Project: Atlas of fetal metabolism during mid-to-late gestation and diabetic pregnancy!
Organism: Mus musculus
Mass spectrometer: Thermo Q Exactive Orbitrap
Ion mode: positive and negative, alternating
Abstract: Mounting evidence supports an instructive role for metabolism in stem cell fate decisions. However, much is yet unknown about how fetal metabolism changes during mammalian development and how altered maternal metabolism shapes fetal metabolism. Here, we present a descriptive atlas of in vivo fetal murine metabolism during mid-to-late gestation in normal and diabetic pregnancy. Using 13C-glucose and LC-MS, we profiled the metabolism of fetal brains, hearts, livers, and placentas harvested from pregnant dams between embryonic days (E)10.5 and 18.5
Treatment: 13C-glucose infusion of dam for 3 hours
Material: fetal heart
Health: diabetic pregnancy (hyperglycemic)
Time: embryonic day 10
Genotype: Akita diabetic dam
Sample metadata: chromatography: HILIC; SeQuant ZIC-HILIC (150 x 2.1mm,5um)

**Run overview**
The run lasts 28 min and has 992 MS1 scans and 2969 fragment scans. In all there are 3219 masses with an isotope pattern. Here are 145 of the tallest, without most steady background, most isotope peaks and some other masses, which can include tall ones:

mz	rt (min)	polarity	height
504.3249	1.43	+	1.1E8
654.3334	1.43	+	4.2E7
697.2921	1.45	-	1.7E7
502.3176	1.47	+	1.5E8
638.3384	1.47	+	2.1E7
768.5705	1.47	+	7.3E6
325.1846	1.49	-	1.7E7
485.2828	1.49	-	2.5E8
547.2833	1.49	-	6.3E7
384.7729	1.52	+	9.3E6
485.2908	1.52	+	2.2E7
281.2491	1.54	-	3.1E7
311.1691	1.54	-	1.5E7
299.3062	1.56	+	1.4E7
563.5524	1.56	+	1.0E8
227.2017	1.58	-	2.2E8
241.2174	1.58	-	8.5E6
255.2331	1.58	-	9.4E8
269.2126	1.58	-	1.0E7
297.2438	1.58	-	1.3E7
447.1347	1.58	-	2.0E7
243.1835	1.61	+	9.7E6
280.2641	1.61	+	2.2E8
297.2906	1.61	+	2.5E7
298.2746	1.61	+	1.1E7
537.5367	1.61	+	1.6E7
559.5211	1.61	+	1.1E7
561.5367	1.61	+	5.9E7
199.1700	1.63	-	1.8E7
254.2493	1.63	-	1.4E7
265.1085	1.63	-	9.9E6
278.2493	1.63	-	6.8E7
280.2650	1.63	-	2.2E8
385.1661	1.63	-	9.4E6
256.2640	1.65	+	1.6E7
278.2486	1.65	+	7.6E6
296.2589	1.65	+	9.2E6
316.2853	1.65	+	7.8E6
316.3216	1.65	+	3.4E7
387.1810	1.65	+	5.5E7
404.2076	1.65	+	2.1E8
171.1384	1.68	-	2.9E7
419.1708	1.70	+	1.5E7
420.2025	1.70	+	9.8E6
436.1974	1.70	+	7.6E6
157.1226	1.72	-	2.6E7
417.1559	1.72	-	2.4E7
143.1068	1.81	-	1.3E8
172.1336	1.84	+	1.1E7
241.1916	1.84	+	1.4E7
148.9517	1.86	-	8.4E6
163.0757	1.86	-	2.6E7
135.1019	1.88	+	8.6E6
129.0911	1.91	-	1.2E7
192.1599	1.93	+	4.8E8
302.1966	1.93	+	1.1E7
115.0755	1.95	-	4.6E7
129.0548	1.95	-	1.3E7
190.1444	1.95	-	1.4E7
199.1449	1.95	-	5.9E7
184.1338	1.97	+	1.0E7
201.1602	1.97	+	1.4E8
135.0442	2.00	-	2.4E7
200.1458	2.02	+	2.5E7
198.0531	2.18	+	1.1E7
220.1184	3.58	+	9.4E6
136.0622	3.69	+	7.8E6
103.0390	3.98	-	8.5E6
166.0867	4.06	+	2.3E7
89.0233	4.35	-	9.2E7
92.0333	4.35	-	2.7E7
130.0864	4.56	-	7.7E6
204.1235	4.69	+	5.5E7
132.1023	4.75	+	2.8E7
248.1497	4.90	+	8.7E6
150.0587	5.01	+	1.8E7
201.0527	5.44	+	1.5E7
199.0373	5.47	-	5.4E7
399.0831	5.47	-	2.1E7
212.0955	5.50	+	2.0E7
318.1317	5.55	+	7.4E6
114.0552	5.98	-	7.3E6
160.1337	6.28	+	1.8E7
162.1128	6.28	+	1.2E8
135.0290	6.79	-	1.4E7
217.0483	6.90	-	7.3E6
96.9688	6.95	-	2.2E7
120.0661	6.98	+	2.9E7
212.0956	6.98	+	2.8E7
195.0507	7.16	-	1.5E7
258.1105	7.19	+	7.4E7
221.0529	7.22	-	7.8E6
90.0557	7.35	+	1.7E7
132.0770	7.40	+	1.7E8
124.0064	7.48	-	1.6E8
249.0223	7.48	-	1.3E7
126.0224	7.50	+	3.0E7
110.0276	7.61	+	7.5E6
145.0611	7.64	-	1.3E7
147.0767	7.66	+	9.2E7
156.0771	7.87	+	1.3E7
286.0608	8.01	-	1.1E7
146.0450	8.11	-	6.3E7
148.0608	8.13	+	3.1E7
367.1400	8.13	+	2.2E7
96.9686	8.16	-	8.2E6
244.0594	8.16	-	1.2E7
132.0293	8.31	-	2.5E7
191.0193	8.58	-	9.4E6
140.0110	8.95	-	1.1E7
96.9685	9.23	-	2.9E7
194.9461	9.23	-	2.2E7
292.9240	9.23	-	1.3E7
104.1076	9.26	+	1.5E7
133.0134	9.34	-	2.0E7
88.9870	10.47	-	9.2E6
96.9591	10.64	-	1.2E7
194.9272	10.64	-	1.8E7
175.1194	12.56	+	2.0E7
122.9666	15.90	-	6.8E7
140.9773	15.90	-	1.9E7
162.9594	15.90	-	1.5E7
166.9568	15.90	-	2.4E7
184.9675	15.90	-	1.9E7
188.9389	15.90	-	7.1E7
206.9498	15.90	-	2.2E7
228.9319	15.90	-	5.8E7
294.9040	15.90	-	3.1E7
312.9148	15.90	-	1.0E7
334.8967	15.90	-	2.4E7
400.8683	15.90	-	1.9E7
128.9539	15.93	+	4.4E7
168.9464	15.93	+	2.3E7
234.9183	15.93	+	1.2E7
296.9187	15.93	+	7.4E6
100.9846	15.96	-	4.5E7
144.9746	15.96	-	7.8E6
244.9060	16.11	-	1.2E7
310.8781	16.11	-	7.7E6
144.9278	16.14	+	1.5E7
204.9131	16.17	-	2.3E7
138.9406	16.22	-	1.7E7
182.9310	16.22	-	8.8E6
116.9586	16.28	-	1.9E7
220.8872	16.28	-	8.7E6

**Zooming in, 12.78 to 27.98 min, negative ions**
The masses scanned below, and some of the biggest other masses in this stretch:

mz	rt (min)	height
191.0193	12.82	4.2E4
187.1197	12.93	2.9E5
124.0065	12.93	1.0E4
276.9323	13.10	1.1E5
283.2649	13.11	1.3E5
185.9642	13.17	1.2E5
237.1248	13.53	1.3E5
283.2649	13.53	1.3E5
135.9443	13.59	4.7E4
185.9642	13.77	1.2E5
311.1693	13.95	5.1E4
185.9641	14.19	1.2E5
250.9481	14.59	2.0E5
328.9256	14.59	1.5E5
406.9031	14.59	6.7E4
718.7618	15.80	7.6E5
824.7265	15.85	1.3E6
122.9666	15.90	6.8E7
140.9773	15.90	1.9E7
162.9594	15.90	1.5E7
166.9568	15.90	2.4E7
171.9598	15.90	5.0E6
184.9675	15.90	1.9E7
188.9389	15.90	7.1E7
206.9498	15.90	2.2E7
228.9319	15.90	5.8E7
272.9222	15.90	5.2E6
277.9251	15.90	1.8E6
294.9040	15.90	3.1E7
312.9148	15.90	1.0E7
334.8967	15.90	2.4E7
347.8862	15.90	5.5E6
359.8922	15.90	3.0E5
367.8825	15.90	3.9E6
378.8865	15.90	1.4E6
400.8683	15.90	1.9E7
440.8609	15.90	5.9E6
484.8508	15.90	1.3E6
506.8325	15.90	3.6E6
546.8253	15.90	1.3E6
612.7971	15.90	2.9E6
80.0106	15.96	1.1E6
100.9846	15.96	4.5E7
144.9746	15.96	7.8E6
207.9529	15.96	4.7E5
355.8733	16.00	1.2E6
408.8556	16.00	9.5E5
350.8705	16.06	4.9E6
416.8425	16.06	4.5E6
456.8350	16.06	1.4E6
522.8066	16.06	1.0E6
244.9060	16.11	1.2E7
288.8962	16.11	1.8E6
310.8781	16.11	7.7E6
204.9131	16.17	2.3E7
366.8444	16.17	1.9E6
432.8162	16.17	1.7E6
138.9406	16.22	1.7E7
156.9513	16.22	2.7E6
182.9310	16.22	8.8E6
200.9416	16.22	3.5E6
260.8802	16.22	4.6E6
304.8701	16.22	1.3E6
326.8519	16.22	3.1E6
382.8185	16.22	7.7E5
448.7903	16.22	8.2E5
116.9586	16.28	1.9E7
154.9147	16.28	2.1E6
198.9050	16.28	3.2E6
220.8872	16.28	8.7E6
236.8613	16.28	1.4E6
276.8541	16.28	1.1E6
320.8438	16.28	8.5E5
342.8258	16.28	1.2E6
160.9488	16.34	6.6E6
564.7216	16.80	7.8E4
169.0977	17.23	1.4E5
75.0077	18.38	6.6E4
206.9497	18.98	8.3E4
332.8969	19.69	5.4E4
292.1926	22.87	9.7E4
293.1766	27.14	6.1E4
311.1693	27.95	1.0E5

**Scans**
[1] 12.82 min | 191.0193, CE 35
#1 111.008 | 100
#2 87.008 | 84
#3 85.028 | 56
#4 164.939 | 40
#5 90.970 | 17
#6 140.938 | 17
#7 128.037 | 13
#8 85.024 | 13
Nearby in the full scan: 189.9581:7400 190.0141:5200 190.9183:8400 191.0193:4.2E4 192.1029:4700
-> Best ion formula, uncertain: C6H7O7-. A better scan would help confirm this.

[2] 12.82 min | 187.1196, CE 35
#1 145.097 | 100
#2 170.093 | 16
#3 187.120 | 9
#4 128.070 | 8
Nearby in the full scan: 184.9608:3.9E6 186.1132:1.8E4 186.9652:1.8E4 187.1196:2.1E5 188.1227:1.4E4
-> [M-H]- of C7H16N4O2; best candidate, uncertain: Homoarginine, N=C(N)NCCCCC(N)C(=O)O.

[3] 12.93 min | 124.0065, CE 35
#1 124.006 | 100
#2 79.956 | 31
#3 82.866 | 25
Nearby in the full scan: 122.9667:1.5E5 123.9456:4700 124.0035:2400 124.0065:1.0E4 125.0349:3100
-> Reads as inorganic or metal-containing ion. A better scan would help confirm this. The spectrum may be mixed.

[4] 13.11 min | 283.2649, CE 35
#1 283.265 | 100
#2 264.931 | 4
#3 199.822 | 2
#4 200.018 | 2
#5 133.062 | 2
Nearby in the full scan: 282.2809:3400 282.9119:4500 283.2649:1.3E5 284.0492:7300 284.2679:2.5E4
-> Ion formula C18H35O2-; adduct and structure open.

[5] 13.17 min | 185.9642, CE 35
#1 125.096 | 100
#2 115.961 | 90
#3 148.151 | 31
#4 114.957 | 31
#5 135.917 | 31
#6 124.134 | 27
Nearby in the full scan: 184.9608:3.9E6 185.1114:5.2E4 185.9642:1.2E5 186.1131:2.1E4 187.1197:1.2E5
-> Reads as inorganic or metal-containing ion. A better scan would help confirm this.

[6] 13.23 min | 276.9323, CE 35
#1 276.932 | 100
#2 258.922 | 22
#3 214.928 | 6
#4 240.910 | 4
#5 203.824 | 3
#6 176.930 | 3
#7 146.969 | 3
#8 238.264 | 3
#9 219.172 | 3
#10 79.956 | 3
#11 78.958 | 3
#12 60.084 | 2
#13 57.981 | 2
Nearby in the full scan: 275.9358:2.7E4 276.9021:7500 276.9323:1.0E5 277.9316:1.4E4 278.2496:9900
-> Reads as inorganic or metal-containing ion.

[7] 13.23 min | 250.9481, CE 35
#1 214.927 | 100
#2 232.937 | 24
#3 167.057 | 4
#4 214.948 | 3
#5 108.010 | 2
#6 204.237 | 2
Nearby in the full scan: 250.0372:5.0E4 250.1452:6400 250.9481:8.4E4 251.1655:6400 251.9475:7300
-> Reads as inorganic or metal-containing ion.

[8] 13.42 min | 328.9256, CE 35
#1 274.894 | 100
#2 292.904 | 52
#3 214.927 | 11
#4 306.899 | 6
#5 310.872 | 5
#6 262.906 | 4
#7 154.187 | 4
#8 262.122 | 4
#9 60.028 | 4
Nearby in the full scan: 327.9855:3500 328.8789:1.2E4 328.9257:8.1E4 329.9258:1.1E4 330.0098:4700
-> Reads as inorganic or metal-containing ion.

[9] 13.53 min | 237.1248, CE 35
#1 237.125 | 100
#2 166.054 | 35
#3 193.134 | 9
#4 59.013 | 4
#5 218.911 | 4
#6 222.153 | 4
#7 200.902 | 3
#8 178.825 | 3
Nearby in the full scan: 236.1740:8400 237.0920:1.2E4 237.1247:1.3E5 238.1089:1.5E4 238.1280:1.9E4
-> Best ion formula, uncertain: C12H17N2O3-. A better scan would help confirm this.

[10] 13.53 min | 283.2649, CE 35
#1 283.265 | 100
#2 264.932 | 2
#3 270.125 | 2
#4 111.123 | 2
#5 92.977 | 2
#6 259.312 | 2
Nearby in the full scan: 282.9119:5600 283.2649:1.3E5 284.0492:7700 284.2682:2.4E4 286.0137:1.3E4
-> Ion formula C18H35O2-; adduct and structure open.

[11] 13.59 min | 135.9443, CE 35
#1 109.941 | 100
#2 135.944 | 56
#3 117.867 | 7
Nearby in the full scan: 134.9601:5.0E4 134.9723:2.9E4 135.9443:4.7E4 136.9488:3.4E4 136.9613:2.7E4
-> Reads as inorganic or metal-containing ion. A better scan would help confirm this.

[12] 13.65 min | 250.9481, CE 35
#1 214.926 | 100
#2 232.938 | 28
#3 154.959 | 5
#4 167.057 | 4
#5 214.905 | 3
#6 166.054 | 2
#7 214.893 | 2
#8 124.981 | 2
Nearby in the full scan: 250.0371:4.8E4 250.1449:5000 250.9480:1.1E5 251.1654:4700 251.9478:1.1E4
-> Reads as inorganic or metal-containing ion.

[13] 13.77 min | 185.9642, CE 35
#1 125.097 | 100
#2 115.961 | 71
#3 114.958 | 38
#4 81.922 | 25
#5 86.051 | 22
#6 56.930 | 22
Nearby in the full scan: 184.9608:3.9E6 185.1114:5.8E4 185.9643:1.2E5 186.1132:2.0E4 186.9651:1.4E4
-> Reads as inorganic or metal-containing ion. A better scan would help confirm this.

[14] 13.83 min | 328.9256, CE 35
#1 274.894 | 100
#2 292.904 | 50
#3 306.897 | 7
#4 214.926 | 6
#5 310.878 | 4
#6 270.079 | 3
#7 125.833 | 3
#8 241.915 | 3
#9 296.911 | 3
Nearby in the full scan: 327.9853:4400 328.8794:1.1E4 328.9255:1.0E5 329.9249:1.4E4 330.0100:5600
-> Reads as inorganic or metal-containing ion.

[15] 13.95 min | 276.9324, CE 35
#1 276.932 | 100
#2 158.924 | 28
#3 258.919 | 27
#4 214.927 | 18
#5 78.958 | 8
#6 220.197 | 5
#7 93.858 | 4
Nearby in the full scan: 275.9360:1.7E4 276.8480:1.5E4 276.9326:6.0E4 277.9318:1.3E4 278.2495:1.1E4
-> Reads as inorganic or metal-containing ion.

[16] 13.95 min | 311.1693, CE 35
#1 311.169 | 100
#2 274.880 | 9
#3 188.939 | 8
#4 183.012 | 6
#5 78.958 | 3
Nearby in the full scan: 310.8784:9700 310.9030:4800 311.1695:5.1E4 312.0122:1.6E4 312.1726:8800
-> Ion formula C17H27O3S-; adduct and structure open. A better scan would help confirm this.

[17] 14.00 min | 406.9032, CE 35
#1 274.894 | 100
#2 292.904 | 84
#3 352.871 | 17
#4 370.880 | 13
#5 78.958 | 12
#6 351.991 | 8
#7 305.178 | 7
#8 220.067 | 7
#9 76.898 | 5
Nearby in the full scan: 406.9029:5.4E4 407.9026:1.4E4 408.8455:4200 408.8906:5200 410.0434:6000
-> Reads as inorganic or metal-containing ion.

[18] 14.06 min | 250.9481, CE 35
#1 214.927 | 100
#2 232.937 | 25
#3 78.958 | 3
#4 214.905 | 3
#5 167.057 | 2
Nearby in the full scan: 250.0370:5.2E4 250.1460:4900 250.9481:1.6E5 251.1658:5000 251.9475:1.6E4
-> Reads as inorganic or metal-containing ion.

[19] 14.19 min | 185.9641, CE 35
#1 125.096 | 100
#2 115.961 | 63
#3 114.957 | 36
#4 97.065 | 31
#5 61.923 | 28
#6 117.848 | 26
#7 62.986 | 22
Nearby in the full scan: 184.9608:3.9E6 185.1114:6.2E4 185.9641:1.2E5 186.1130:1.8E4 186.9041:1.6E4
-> Reads as inorganic or metal-containing ion. A better scan would help confirm this.

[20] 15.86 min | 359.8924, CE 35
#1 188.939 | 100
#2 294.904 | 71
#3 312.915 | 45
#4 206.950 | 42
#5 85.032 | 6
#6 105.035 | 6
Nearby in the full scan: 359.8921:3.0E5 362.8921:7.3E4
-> Reads as inorganic or metal-containing ion.

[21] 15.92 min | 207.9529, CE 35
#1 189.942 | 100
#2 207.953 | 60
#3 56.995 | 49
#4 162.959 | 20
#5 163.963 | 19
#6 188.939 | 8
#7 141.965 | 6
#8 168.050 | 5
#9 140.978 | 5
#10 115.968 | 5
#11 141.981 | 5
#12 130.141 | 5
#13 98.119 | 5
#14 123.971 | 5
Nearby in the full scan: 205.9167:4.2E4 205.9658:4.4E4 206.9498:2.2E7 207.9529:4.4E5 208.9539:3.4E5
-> Reads as inorganic or metal-containing ion.

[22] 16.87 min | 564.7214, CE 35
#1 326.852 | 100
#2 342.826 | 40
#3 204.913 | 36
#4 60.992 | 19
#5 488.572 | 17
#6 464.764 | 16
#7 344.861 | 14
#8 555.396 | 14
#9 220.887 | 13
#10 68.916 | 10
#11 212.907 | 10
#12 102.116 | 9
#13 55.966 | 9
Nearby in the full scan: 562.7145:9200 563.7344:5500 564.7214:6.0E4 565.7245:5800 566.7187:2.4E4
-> Reads as inorganic or metal-containing ion.

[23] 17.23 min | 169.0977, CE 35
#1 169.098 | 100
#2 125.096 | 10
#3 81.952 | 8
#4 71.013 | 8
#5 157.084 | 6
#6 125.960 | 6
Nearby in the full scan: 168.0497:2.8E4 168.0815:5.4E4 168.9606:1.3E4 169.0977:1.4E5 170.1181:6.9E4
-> Best ion formula, uncertain: C8H13N2O2-. The call may need more than this one scan.

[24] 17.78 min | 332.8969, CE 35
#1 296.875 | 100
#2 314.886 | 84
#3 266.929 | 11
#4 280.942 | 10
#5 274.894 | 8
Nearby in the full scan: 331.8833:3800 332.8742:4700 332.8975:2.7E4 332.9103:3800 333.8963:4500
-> Reads as inorganic or metal-containing ion.

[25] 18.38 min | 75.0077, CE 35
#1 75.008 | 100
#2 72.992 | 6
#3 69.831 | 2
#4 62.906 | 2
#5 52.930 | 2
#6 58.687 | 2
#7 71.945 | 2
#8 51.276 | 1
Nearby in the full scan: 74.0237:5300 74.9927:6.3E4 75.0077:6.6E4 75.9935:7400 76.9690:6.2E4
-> Reads as inorganic or metal-containing ion.

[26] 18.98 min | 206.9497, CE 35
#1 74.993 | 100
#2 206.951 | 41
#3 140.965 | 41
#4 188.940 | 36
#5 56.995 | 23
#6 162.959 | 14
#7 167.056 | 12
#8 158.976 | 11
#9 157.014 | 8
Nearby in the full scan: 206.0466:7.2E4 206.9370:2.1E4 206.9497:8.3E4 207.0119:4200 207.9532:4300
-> Losses from the precursor: H2O to 188.940, CO2 to 162.959.

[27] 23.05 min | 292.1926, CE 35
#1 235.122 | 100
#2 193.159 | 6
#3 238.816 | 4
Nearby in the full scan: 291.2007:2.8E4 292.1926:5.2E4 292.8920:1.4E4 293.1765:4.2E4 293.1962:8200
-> Ion C17H26NO3-, likely [M-H]- of C17H27NO3; structure open.
Assigned peaks: 235.122: C13H17NO3-•

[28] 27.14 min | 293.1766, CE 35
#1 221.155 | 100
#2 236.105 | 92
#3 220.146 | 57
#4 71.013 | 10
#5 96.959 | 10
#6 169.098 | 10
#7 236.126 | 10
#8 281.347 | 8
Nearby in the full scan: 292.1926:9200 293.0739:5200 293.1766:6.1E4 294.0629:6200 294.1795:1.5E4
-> Ion formula C17H25O4-; adduct and structure open. A better scan would help confirm this.

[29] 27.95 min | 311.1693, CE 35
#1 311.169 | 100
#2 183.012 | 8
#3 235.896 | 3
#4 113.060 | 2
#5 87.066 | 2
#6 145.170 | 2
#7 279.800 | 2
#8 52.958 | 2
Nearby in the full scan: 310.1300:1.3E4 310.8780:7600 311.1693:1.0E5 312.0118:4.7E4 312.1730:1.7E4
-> Best ion formula, uncertain: C17H27O3S-.

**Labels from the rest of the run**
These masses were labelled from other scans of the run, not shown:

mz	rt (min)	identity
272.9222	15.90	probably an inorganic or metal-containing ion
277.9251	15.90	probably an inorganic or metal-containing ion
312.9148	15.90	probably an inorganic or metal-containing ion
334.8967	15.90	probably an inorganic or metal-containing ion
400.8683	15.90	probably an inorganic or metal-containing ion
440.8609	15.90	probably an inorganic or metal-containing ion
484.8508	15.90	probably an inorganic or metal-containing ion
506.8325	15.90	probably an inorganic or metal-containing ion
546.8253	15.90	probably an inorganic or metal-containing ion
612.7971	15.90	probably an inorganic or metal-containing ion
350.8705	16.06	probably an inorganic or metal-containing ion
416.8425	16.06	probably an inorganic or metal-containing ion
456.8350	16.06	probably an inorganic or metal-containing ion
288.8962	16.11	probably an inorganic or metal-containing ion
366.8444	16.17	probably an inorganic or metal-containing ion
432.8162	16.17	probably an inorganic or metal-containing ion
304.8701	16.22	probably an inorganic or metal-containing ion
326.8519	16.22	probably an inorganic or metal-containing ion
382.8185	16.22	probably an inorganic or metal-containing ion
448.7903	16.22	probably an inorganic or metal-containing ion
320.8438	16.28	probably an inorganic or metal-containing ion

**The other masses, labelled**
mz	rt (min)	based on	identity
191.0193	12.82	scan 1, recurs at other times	tentatively C6H7O7- (perhaps background, or a peak's tail)
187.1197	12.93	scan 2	tentatively Homoarginine, C7H16N4O2 [M-H]-
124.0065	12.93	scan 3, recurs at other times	probably an inorganic or metal-containing ion (perhaps background, or a peak's tail)
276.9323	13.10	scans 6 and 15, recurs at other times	probably an inorganic or metal-containing ion (perhaps background, or a peak's tail)
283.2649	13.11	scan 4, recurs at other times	probably C18H35O2- (perhaps background, or a peak's tail)
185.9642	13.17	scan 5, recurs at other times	probably an inorganic or metal-containing ion (perhaps background, or a peak's tail)
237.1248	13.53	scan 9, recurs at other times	tentatively C12H17N2O3- (perhaps background, or a peak's tail)
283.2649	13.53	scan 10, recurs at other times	probably C18H35O2- (perhaps background, or a peak's tail)
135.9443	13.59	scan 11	probably an inorganic or metal-containing ion
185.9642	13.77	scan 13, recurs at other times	probably an inorganic or metal-containing ion (perhaps background, or a peak's tail)
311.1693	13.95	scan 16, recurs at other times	probably C17H27O3S- (perhaps background, or a peak's tail)
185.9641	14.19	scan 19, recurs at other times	probably an inorganic or metal-containing ion (perhaps background, or a peak's tail)
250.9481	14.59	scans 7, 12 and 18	probably an inorganic or metal-containing ion
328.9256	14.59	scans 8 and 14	probably an inorganic or metal-containing ion
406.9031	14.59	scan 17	probably an inorganic or metal-containing ion
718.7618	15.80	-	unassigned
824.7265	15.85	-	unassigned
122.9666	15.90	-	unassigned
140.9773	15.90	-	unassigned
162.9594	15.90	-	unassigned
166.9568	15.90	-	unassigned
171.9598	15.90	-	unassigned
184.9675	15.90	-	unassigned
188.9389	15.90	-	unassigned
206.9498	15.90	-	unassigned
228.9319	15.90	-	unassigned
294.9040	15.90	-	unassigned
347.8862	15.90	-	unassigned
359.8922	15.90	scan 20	probably an inorganic or metal-containing ion
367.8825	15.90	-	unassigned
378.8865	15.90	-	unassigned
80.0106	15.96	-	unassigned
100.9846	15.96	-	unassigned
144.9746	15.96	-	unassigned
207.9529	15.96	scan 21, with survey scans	probably an isotope peak of 206.9498
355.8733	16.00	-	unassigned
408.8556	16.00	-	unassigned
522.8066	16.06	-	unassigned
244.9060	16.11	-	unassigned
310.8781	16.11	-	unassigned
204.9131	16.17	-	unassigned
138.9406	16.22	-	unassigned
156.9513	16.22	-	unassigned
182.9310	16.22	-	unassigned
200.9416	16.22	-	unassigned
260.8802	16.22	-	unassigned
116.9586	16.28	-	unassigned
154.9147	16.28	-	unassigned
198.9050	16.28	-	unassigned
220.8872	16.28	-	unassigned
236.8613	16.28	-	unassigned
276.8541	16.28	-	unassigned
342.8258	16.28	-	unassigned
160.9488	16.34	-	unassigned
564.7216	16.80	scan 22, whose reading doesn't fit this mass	unassigned
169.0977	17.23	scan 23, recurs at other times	tentatively C8H13N2O2- (perhaps background, or a peak's tail)
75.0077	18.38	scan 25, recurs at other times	probably an inorganic or metal-containing ion (perhaps background, or a peak's tail)
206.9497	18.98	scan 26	unassigned
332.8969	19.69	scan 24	probably an inorganic or metal-containing ion
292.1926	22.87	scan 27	probably C17H27NO3 [M-H]-
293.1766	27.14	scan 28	probably C17H25O4-
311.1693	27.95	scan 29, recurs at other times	tentatively C17H27O3S- (perhaps background, or a peak's tail)